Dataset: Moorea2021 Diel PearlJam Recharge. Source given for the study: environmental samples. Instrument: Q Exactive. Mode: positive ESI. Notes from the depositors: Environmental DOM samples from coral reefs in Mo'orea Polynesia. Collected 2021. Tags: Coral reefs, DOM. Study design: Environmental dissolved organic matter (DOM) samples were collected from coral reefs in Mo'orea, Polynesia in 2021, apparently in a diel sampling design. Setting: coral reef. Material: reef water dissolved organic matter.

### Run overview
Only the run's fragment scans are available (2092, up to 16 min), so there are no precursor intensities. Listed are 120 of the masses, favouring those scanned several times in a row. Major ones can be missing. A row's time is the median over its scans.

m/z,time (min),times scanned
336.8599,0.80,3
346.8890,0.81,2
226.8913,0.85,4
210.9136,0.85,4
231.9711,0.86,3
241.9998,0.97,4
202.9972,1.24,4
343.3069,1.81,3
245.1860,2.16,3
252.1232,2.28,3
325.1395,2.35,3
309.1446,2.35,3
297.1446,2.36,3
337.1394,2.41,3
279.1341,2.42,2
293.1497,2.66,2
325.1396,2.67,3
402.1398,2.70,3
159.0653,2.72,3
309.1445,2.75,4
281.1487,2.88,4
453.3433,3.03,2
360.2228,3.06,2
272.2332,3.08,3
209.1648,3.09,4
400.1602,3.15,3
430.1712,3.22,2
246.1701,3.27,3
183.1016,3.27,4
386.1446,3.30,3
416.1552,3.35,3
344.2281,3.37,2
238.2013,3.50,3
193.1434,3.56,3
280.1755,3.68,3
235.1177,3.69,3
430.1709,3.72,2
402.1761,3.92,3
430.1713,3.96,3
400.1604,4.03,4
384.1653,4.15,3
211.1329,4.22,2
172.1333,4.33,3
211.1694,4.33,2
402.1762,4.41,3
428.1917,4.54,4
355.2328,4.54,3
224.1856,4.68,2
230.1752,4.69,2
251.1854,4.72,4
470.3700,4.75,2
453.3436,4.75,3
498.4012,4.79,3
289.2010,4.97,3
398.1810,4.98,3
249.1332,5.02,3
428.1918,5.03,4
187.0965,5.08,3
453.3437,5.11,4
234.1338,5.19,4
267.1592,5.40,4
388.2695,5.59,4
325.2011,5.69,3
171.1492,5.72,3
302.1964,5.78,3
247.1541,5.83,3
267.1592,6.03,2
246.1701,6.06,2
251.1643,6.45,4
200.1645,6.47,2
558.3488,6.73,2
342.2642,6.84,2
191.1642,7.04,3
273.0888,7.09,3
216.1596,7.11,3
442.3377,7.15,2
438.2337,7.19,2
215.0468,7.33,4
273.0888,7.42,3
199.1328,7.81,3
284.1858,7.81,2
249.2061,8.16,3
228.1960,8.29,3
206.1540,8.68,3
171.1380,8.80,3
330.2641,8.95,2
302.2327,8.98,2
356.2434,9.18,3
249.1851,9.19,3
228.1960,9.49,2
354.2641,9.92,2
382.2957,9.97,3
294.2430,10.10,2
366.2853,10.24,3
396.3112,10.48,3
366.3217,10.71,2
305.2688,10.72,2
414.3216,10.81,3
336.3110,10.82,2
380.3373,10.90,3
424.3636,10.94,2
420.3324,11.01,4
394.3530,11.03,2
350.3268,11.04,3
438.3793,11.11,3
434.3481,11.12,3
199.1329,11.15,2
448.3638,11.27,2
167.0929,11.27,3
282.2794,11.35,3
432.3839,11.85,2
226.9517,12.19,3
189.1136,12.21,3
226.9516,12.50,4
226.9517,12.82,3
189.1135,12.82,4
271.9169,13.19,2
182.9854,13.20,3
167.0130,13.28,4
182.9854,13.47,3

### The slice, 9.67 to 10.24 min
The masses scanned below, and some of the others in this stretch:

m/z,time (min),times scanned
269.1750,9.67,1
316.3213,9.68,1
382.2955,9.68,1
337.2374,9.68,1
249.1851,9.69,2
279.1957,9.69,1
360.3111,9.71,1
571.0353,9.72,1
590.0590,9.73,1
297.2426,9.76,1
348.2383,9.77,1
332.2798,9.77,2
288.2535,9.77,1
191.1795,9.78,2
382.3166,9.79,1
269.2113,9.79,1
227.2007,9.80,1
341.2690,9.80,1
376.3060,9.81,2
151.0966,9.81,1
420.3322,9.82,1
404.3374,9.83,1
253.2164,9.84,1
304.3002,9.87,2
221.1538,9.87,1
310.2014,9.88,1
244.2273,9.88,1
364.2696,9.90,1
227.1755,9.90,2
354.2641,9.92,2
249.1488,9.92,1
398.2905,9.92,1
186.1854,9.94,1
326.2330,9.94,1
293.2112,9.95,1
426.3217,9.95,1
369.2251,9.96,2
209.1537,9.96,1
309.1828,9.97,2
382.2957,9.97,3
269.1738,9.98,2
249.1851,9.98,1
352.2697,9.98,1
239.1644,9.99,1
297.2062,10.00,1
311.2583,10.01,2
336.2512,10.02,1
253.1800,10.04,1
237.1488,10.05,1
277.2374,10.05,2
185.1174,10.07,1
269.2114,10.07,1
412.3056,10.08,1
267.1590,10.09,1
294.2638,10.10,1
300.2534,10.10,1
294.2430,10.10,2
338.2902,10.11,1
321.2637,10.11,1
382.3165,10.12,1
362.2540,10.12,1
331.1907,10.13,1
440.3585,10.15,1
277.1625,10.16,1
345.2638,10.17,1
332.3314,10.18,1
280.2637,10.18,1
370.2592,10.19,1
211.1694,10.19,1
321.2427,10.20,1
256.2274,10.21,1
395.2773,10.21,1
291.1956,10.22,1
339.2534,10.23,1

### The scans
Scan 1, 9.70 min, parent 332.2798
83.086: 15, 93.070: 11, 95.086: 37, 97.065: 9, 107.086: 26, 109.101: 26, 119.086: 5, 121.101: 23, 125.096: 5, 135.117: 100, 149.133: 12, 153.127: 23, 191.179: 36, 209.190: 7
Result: C18H38NO4+; most likely C18H34O4 as [M+NH4]+. No structure assigned. (p = 0.89).
Assigned peaks:
153.127 C10H17O+
149.133 C11H17+
135.117 C10H15+
125.096 C8H13O+
121.101 C9H13+
119.086 C9H11+
109.101 C8H13+
107.086 C8H11+
97.065 C6H9O+
95.086 C7H11+
93.070 C7H9+
83.086 C6H11+
Structure candidates for C18H34O4 [M+NH4]+, most likely first:
CC(C)CC(C)(C#CC(C)(CC(C)C)OCCO)OCCO (0.29)
something else (0.71)

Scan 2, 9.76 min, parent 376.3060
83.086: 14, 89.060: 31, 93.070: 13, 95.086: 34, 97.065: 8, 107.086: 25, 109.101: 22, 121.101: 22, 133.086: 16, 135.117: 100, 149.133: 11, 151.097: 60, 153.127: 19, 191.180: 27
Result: C20H42NO5+; most likely C20H38O5 as [M+NH4]+. No structure assigned. (p = 0.89).
Assigned peaks:
191.180 C14H23+
153.127 C10H17O+
151.097 C6H15O4+
149.133 C11H17+
135.117 C10H15+
121.101 C9H13+
109.101 C8H13+
107.086 C8H11+
97.065 C6H9O+
95.086 C7H11+
93.070 C7H9+
83.086 C6H11+

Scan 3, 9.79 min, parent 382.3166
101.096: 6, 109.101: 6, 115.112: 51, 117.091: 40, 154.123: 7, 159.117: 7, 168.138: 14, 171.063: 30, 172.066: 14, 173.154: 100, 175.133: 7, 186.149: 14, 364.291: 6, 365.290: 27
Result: C19H44NO6+; most likely C19H40O6 as [M+NH4]+. No structure assigned. (p = 0.96). Class: Organooxygen compounds.
Assigned peaks:
365.290 C19H41O6+ loss of NH3
186.149 C10H20NO2+
175.133 C9H19O3+
173.154 C10H21O2+
168.138 C10H18NO+
159.117 C12H15+
154.123 C9H16NO+
117.091 C6H13O2+
115.112 C7H15O+
109.101 C8H13+
101.096 C6H13O+

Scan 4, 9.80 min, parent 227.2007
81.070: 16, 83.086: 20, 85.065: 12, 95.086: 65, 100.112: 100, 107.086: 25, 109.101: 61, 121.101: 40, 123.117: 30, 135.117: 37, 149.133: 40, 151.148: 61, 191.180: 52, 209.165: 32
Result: C14H27O2+; most likely C14H26O2 as [M+H]+. No structure assigned. (p = 0.96).
Assigned peaks:
191.180 C14H23+ loss of 2 H2O
151.148 C11H19+ loss of C3H8O2
149.133 C11H17+
123.117 C9H15+ loss of C5H12O2
121.101 C9H13+
109.101 C8H13+ loss of C6H14O2
107.086 C8H11+
95.086 C7H11+ loss of C7H16O2
85.065 C5H9O+ loss of C9H18O
83.086 C6H11+ loss of C8H16O2
81.070 C6H9+ loss of C8H18O2

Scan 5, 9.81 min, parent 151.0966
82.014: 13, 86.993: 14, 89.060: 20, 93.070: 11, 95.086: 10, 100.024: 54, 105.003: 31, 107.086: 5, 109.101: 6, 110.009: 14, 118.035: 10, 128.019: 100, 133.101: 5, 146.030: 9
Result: The ion is C6H15O4+. Some main peaks are unassigned, so the spectrum may be mixed.

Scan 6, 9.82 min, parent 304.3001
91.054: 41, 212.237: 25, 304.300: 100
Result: [M]+ of C21H38N: Benzododecinium, CCCCCCCCCCCC[N+](C)(C)Cc1ccccc1, or an isomer much like it. (p = 0.97). Class: Benzene and substituted derivatives.
Assigned peaks:
304.300 precursor
212.237 C14H30N+ loss of C7H8
91.054 C7H7+

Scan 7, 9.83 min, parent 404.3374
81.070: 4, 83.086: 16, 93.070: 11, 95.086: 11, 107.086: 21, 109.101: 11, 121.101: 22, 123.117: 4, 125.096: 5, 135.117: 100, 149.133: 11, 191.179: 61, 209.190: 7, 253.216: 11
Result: Candidate ion formulas, none certain: C22H46NO5+ 0.86. Top candidate: [M+NH4]+ of C22H42O5. Under C22H46NO5+: assigned ions: 209.190 C14H25O+, 191.179 C14H23+, 149.133 C11H17+, 135.117 C10H15+, 125.096 C8H13O+, 123.117 C9H15+, 121.101 C9H13+, 109.101 C8H13+, 107.086 C8H11+, 95.086 C7H11+, 93.070 C7H9+, 83.086 C6H11+, 81.070 C6H9+.

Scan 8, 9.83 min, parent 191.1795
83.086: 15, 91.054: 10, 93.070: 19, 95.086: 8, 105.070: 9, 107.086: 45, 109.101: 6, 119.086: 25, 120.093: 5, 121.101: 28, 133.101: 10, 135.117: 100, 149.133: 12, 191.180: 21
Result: Elutes with scan 4, and the two masses fit one molecule, C14H26O2, as [M+H]+ there and [M+H-2H2O]+ here. That would make the ion C14H23+.
Assigned peaks:
191.180 precursor
149.133 C11H17+ loss of C3H6
135.117 C10H15+ loss of C4H8
133.101 C10H13+ loss of C4H10
121.101 C9H13+ loss of C5H10
119.086 C9H11+ loss of C5H12
109.101 C8H13+ loss of C6H10
107.086 C8H11+ loss of C6H12
105.070 C8H9+ loss of C6H14
95.086 C7H11+ loss of C7H12
93.070 C7H9+ loss of C7H14
91.054 C7H7+ loss of C7H16
83.086 C6H11+ loss of C8H12

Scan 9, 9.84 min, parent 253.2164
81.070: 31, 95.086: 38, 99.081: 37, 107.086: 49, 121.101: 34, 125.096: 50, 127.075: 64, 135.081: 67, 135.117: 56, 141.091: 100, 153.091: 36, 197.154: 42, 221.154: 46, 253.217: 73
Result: The ion is C16H29O2+. (p = 0.98).
Assigned peaks:
253.217 precursor
197.154 C12H21O2+ loss of C4H8
153.091 C9H13O2+ loss of C7H16
141.091 C8H13O2+ loss of C8H16
135.117 C10H15+ loss of C6H14O2
135.081 C9H11O+
127.075 C7H11O2+ loss of C9H18
125.096 C8H13O+ loss of C8H16O
121.101 C9H13+ loss of C7H16O2
107.086 C8H11+ loss of C8H18O2
99.081 C6H11O+ loss of C10H18O
95.086 C7H11+ loss of C9H18O2
81.070 C6H9+ loss of C10H20O2

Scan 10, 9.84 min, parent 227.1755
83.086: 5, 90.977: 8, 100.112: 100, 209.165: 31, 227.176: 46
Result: The ion is C12H23N2O2+. (p = 1.00).
Assigned peaks:
227.176 precursor
209.165 C12H21N2O+ loss of H2O
100.112 C6H14N+ loss of C6H9NO2
83.086 C6H11+ loss of C6H12N2O2

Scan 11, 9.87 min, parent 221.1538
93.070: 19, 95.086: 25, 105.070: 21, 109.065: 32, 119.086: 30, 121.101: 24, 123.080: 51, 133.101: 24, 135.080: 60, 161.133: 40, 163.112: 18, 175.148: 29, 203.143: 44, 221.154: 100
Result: The ion is C14H21O2+. (p = 1.00).
Assigned peaks:
221.154 precursor
203.143 C14H19O+ loss of H2O
175.148 C13H19+ loss of CH2O2
163.112 C11H15O+ loss of C3H6O
161.133 C12H17+ loss of C2H4O2
135.080 C9H11O+ loss of C5H10O
133.101 C10H13+ loss of C4H8O2
123.080 C8H11O+ loss of C6H10O
121.101 C9H13+ loss of C5H8O2
119.086 C9H11+ loss of C5H10O2
109.065 C7H9O+ loss of C7H12O
105.070 C8H9+ loss of C6H12O2
95.086 C7H11+ loss of C7H10O2
93.070 C7H9+ loss of C7H12O2

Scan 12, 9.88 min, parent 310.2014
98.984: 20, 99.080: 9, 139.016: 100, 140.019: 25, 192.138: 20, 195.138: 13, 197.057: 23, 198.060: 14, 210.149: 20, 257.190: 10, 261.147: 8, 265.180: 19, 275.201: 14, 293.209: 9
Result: The ion is C17H28NO4+. This scan alone may not settle the call. Some main peaks are unassigned, so the spectrum may be mixed.

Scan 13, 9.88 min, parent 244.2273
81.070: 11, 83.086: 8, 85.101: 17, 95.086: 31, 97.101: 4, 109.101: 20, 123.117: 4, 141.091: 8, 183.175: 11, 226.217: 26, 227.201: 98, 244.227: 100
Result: [M+H]+ of C14H29NO2; a weak lead is N-lauroylethanolamine, CCCCCCCCCCCC(=O)NCCO or something close to it. (p = 0.52). Class: Organonitrogen compounds.
Assigned peaks:
244.227 precursor
227.201 C14H27O2+ loss of NH3
226.217 C14H28NO+ loss of H2O
183.175 C12H23O+ loss of C2H7NO
123.117 C9H15+
109.101 C8H13+
97.101 C7H13+ loss of C7H17NO2
95.086 C7H11+
85.101 C6H13+ loss of C8H17NO2
83.086 C6H11+ loss of C8H19NO2
81.070 C6H9+

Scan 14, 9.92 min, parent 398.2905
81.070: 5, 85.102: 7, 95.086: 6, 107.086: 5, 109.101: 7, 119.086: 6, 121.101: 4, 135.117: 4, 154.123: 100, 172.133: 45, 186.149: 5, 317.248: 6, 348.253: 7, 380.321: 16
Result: Best ion formula, uncertain: C22H40NO5+. (p = 0.80).
Assigned peaks:
348.253 C21H34NO3+
317.248 C21H33O2+
186.149 C10H20NO2+
172.133 C9H18NO2+
154.123 C9H16NO+
135.117 C10H15+
121.101 C9H13+
119.086 C9H11+
109.101 C8H13+
107.086 C8H11+
95.086 C7H11+
85.102 C6H13+
81.070 C6H9+

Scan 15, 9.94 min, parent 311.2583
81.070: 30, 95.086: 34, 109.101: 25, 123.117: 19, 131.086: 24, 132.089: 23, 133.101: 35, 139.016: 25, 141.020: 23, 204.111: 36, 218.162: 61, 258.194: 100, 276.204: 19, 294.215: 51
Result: Best ion formula, uncertain: C19H35O3+. Some main peaks are unassigned, so the spectrum may be mixed.

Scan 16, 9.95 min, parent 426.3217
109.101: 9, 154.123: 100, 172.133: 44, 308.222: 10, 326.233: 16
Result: The ion is C24H44NO5+. (p = 0.92).
Assigned peaks:
326.233 C18H32NO4+ loss of C6H12O
308.222 C18H30NO3+ loss of C6H14O2
172.133 C9H18NO2+
154.123 C9H16NO+
109.101 C8H13+

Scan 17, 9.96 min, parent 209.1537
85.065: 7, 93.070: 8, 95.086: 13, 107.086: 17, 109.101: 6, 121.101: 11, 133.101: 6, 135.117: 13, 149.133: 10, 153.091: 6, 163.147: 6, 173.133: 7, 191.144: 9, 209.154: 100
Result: The ion is C13H21O2+. (p = 1.00).
Assigned peaks:
209.154 precursor
191.144 C13H19O+ loss of H2O
173.133 C13H17+ loss of 2 H2O
163.147 C12H19+ loss of CH2O2
153.091 C9H13O2+ loss of C4H8
149.133 C11H17+ loss of C2H4O2
135.117 C10H15+ loss of C3H6O2
133.101 C10H13+ loss of C3H8O2
121.101 C9H13+ loss of C4H8O2
109.101 C8H13+ loss of C5H8O2
107.086 C8H11+ loss of C5H10O2
95.086 C7H11+ loss of C6H10O2
93.070 C7H9+ loss of C6H12O2
85.065 C5H9O+ loss of C8H12O

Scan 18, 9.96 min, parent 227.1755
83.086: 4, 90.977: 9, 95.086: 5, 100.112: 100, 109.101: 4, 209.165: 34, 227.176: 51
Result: The ion is C12H23N2O2+. (p = 1.00).
Assigned peaks:
227.176 precursor
209.165 C12H21N2O+ loss of H2O
109.101 C8H13+ loss of C4H10N2O2
100.112 C6H14N+ loss of C6H9NO2
95.086 C7H11+ loss of C5H12N2O2
83.086 C6H11+ loss of C6H12N2O2

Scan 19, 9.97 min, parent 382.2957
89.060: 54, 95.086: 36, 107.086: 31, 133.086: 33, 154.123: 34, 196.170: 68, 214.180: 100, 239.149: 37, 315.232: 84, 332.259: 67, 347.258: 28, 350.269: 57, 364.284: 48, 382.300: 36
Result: The ion is C22H40NO4+. (p = 0.98).
Assigned peaks:
382.300 precursor
364.284 C22H38NO3+ loss of H2O
350.269 C21H36NO3+ loss of CH4O
347.258 C22H35O3+ loss of H2O + NH3
332.259 C21H34NO2+
315.232 C21H31O2+
214.180 C12H24NO2+ loss of C10H16O2
196.170 C12H22NO+ loss of C10H18O3
154.123 C9H16NO+
107.086 C8H11+
95.086 C7H11+

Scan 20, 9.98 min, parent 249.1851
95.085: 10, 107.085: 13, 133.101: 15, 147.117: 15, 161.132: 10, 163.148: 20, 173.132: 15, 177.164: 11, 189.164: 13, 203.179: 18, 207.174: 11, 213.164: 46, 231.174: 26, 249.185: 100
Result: The ion is C16H25O2+. (p = 1.00).
Assigned peaks:
249.185 precursor
231.174 C16H23O+ loss of H2O
213.164 C16H21+ loss of 2 H2O
207.174 C14H23O+ loss of C2H2O
203.179 C15H23+ loss of CH2O2
189.164 C14H21+ loss of C2H4O2
177.164 C13H21+ loss of C3H4O2
173.132 C13H17+ loss of C3H8O2
163.148 C12H19+ loss of C4H6O2
161.132 C12H17+ loss of C4H8O2
147.117 C11H15+ loss of C5H10O2
133.101 C10H13+ loss of C6H12O2
107.085 C8H11+ loss of C8H14O2
95.085 C7H11+ loss of C9H14O2

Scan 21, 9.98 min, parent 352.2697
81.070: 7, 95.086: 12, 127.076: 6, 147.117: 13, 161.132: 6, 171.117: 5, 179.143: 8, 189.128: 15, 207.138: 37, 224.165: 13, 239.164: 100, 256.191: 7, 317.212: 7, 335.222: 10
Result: Best ion formula, uncertain: C17H38NO6+. This ion alone may not settle the call. (p = 0.59).
Assigned peaks:
256.191 C14H26NO3+
239.164 C14H23O3+
189.128 C13H17O+
179.143 C12H19O+
171.117 C13H15+
161.132 C12H17+
147.117 C11H15+
127.076 C7H11O2+
95.086 C7H11+
81.070 C6H9+

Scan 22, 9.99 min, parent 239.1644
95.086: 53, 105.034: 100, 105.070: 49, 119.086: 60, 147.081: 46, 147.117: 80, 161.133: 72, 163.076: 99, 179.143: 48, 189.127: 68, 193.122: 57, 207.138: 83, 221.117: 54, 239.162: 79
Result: Neutral losses: CH4O to 207.138, C2H6O to 193.122, C2H4O2 to 179.143. Candidate ion formulas, none certain: C14H23O3+ 0.87. Under C14H23O3+: assigned product ions: 207.138 C13H19O2+, 193.122 C12H17O2+, 189.127 C13H17O+, 179.143 C12H19O+, 161.133 C12H17+, 147.117 C11H15+, 119.086 C9H11+, 105.070 C8H9+, 105.034 C7H5O+, 95.086 C7H11+. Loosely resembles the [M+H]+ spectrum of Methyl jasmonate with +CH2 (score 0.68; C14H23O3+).

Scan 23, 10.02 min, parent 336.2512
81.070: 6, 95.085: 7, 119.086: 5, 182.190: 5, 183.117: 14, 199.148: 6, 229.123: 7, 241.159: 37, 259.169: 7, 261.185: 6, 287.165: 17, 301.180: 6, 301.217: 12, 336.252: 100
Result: Best ion formula, uncertain: C18H35NNaO3+. This ion alone may not settle the call.

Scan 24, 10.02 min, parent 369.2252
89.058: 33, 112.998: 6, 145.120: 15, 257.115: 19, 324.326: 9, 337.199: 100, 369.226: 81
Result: Best ion formula, uncertain: C18H34NaO6+. This scan alone may not settle the call. (p = 0.75).
Assigned peaks:
369.226 precursor
337.199 C17H30NaO5+ loss of CH4O

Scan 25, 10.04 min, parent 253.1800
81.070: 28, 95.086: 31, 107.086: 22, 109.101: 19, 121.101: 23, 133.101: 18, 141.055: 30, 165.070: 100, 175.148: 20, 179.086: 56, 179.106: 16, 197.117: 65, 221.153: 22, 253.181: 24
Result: C15H25O3+; most likely C15H24O3 as [M+H]+. No structure assigned. (p = 0.92).
Assigned peaks:
253.181 precursor
221.153 C14H21O2+ loss of CH4O
197.117 C11H17O3+ loss of C4H8
175.148 C13H19+ loss of C2H6O3
141.055 C7H9O3+ loss of C8H16
133.101 C10H13+ loss of C5H12O3
121.101 C9H13+ loss of C6H12O3
109.101 C8H13+ loss of C7H12O3
107.086 C8H11+ loss of C7H14O3
95.086 C7H11+ loss of C8H14O3
81.070 C6H9+ loss of C9H16O3

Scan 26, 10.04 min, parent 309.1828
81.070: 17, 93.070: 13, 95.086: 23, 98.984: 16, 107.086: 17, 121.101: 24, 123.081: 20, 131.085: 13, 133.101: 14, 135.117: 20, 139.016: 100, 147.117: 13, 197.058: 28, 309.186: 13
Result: Candidate ion formulas, none certain: C14H30O5P+ 0.66; C19H26NaO2+ 0.09. Top candidate: [M+H]+ of C14H29O5P. Under C14H30O5P+: assigned ions: 197.058 C6H14O5P+, 147.117 C11H15+, 139.016 C3H8O4P+, 135.117 C10H15+, 133.101 C10H13+, 131.085 C10H11+, 123.081 C8H11O+, 121.101 C9H13+, 107.086 C8H11+, 98.984 H4O4P+, 95.086 C7H11+, 93.070 C7H9+, 81.070 C6H9+.

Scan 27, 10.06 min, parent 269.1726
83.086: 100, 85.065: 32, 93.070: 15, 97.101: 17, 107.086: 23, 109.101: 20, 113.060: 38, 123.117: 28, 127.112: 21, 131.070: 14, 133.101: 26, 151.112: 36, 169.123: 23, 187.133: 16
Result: Best ion formula, uncertain: C13H26NaO4+. This scan alone may not settle the call. (p = 0.86).
Assigned peaks:
187.133 C10H19O3+ loss of C3H7NaO
169.123 C10H17O2+
151.112 C10H15O+
133.101 C10H13+
131.070 C6H11O3+ loss of C7H15NaO
127.112 C8H15O+ loss of C5H11NaO3
123.117 C9H15+
113.060 C6H9O2+
109.101 C8H13+
107.086 C8H11+
97.101 C7H13+ loss of C6H13NaO4
93.070 C7H9+
85.065 C5H9O+ loss of C8H17NaO3
83.086 C6H11+ loss of C7H15NaO4

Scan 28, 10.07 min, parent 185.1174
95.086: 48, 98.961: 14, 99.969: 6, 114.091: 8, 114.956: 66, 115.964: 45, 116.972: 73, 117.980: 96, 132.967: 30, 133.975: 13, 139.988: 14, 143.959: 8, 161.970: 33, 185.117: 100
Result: Best ion formula, uncertain: C10H17O3+. This scan alone may not settle the call. Some main peaks are unassigned, so the spectrum may be mixed.

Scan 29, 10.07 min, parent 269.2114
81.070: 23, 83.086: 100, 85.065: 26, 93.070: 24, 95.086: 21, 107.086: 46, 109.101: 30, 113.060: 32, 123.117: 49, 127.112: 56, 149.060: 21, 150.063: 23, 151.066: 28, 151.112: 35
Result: The ion is C16H29O3+. (p = 0.98).
Assigned peaks:
151.112 C10H15O+ loss of C6H14O2
127.112 C8H15O+ loss of C8H14O2
123.117 C9H15+ loss of C7H14O3
113.060 C6H9O2+ loss of C10H20O
109.101 C8H13+ loss of C8H16O3
107.086 C8H11+ loss of C8H18O3
95.086 C7H11+ loss of C9H18O3
93.070 C7H9+ loss of C9H20O3
85.065 C5H9O+ loss of C11H20O2
83.086 C6H11+ loss of C10H18O3
81.070 C6H9+ loss of C10H20O3

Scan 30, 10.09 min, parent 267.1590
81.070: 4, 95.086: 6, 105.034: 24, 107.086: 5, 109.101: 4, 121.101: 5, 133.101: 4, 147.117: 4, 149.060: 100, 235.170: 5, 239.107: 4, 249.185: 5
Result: C15H23O4+; most likely C15H22O4 as [M+H]+. No structure assigned. (p = 0.74). Class: Benzene and substituted derivatives.
Assigned peaks:
149.060 C9H9O2+ loss of C6H14O2
147.117 C11H15+ loss of C4H8O4
133.101 C10H13+ loss of C5H10O4
121.101 C9H13+ loss of C6H10O4
109.101 C8H13+ loss of C7H10O4
107.086 C8H11+ loss of C7H12O4
105.034 C7H5O+ loss of C8H18O3
95.086 C7H11+ loss of C8H12O4
81.070 C6H9+ loss of C9H14O4
Structure candidates for C15H22O4 [M+H]+, most likely first:
2-(2-butoxyethoxy)ethyl benzoate, CCCCOCCOCCOC(=O)c1ccccc1 (0.26)
something else (0.74)

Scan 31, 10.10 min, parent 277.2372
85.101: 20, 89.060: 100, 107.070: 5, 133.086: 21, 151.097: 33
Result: [M+H]+ of C15H32O4, probably 2-[2-(2-nonoxyethoxy)ethoxy]ethanol, CCCCCCCCCOCCOCCOCCO. (p = 0.74).
Assigned peaks:
151.097 C6H15O4+ (*OCCOCCOCCO)
107.070 C4H11O3+ (*OCCOCCO)
85.101 C6H13+ (*CCCCCC)
Structure candidates for C15H32O4 [M+H]+, most likely first:
2-[2-(2-nonoxyethoxy)ethoxy]ethanol, CCCCCCCCCOCCOCCOCCO (0.74)
2-[2-[2-(2-methyloctoxy)ethoxy]ethoxy]ethanol, CCCCCCC(C)COCCOCCOCCO (0.03)
something else (0.23)

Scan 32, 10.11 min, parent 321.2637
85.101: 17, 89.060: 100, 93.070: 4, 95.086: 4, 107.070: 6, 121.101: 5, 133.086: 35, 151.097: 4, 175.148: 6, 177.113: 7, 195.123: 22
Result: [M+H]+ of C17H36O5; a weak lead is 2-[2-[2-(2-nonoxyethoxy)ethoxy]ethoxy]ethanol, CCCCCCCCCOCCOCCOCCOCCO or something close to it. (p = 0.51). Class: Organooxygen compounds.
Assigned peaks:
195.123 C8H19O5+ loss of C9H18
175.148 C13H19+
151.097 C6H15O4+ loss of C11H22O
121.101 C9H13+
107.070 C4H11O3+
95.086 C7H11+
93.070 C7H9+
85.101 C6H13+
Structure candidates for C17H36O5 [M+H]+, most likely first:
2-[2-[2-(2-nonoxyethoxy)ethoxy]ethoxy]ethanol, CCCCCCCCCOCCOCCOCCOCCO (0.20)
something else (0.80)

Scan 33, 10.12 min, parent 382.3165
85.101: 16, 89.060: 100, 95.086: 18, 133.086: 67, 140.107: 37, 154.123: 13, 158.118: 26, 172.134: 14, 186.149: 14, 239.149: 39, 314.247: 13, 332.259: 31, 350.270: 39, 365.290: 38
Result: Best ion formula, uncertain: C19H44NO6+. (p = 0.78).
Assigned peaks:
365.290 C19H41O6+ loss of NH3
239.149 C10H23O6+ loss of C9H21N
186.149 C10H20NO2+
172.134 C9H18NO2+
158.118 C8H16NO2+
154.123 C9H16NO+
133.086 C6H13O3+
95.086 C7H11+
89.060 C4H9O2+
85.101 C6H13+

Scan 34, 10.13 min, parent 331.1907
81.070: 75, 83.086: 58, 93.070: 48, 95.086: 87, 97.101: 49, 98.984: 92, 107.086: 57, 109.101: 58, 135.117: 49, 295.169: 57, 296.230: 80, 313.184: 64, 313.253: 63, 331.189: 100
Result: The ion is C20H27O4+. (p = 0.99).
Assigned peaks:
331.189 precursor
295.169 C20H23O2+ loss of 2 H2O
135.117 C10H15+ loss of C10H12O4
109.101 C8H13+
107.086 C8H11+
97.101 C7H13+
95.086 C7H11+
93.070 C7H9+
83.086 C6H11+
81.070 C6H9+

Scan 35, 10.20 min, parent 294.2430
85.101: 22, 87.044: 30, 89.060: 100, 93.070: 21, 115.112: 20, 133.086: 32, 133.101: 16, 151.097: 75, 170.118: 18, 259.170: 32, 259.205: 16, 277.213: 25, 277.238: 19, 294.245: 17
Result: The ion is C18H32NO2+. (p = 1.00).
Assigned peaks:
294.245 precursor
259.205 C18H27O+ loss of H2O + NH3
170.118 C9H16NO2+ loss of C9H16
133.101 C10H13+ loss of C8H19NO2
115.112 C7H15O+ loss of C11H17NO
93.070 C7H9+
87.044 C4H7O2+
85.101 C6H13+

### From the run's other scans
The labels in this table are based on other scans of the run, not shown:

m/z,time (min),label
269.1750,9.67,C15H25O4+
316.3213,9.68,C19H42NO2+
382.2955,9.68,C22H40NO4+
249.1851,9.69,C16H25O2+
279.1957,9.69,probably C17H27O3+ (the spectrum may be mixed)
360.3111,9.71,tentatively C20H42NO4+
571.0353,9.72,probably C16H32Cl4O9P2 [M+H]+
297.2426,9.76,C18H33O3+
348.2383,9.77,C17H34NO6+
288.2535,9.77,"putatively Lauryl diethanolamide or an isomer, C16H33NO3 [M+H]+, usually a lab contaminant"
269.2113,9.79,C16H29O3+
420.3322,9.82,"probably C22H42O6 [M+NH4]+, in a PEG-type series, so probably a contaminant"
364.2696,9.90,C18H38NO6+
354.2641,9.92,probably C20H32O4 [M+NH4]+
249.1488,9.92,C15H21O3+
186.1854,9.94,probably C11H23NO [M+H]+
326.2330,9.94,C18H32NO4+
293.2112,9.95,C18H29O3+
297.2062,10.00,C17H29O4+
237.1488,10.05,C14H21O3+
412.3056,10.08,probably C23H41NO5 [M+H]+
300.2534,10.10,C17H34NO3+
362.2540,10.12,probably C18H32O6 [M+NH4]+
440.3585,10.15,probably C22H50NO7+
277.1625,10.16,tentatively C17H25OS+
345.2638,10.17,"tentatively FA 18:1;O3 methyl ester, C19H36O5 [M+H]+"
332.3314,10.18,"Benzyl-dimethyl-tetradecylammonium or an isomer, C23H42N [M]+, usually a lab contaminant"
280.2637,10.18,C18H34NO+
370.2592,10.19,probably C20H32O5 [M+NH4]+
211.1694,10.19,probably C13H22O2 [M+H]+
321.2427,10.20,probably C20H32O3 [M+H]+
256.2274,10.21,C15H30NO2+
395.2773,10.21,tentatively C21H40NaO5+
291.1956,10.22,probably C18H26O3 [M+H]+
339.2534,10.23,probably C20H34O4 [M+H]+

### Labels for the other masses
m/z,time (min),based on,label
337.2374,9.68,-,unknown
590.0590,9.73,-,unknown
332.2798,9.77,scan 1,"probably C18H34O4 [M+NH4]+, in a PEG-type series, so probably a contaminant"
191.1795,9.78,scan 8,C14H23+
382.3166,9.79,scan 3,probably C19H40O6 [M+NH4]+
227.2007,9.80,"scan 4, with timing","probably [M+H-NH3]+ of the molecule that gives 244.2273 (tentatively N-lauroylethanolamine or an isomer), though it lies in a PEG-type series"
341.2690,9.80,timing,"probably [M+H-H2O]+ of the molecule that gives 376.3060 (C20H38O5), in a PEG-type series, so probably a contaminant"
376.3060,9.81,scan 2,"probably C20H38O5 [M+NH4]+, in a PEG-type series, so probably a contaminant"
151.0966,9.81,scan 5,probably C6H15O4+ (the spectrum may be mixed)
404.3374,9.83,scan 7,unknown
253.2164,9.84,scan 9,C16H29O2+
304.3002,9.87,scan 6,"Benzododecinium or an isomer, C21H38N [M]+, usually a lab contaminant"
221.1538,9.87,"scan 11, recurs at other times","C14H21O2+ (perhaps background, or a peak's tail)"
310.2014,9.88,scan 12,probably C17H28NO4+ (the spectrum may be mixed)
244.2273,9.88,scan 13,"tentatively N-lauroylethanolamine or an isomer, C14H29NO2 [M+H]+, though it lies in a PEG-type series"
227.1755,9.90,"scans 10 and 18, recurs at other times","C12H23N2O2+ (perhaps background, or a peak's tail)"
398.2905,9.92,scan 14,tentatively C22H40NO5+
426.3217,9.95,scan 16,C24H44NO5+
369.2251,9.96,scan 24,tentatively C18H34NaO6+
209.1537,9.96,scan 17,C13H21O2+
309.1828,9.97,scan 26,unknown
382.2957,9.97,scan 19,C22H40NO4+
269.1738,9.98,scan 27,tentatively C13H26NaO4+
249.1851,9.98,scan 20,C16H25O2+
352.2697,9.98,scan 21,tentatively C17H38NO6+
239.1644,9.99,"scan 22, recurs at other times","unknown (perhaps background, or a peak's tail)"
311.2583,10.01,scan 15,tentatively C19H35O3+ (the spectrum may be mixed)
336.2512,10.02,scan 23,tentatively C18H35NNaO3+
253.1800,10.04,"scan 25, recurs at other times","probably C15H24O3 [M+H]+ (perhaps background, or a peak's tail)"
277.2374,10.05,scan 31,"likely 2-[2-(2-nonoxyethoxy)ethoxy]ethanol, C15H32O4 [M+H]+, usually a lab contaminant"
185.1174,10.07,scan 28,tentatively C10H17O3+ (the spectrum may be mixed)
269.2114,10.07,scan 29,C16H29O3+
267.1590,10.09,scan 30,probably C15H22O4 [M+H]+
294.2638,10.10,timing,"probably [M+NH4]+ of the molecule that gives 277.2374 (likely 2-[2-(2-nonoxyethoxy)ethoxy]ethanol), usually a lab contaminant"
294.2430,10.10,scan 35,C18H32NO2+
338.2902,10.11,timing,"probably [M+NH4]+ of the molecule that gives 321.2637 (C17H36O5), usually a lab contaminant"
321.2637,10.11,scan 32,"tentatively 2-[2-[2-(2-nonoxyethoxy)ethoxy]ethoxy]ethanol or an isomer, C17H36O5 [M+H]+, usually a lab contaminant"
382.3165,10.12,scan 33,tentatively C19H44NO6+
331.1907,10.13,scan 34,C20H27O4+

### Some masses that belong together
- At 9.81 min, 2 masses probably come from one molecule, C20H38O5, in a PEG-type series, so probably a contaminant: 376.3060 [M+NH4]+ and 341.2690 [M+H-H2O]+.
- At 9.88 min, 2 masses probably come from one molecule, tentatively N-lauroylethanolamine or an isomer (C14H29NO2), though it lies in a PEG-type series: 244.2273 [M+H]+ and 227.2007 [M+H-NH3]+.
- At 10.05 min, 2 masses probably come from one molecule, likely 2-[2-(2-nonoxyethoxy)ethoxy]ethanol (C15H32O4), usually a lab contaminant: 277.2374 [M+H]+ and 294.2638 [M+NH4]+.
- At 10.11 min, 2 masses probably come from one molecule, tentatively 2-[2-[2-(2-nonoxyethoxy)ethoxy]ethoxy]ethanol or an isomer (C17H36O5), usually a lab contaminant: 321.2637 [M+H]+ and 338.2902 [M+NH4]+.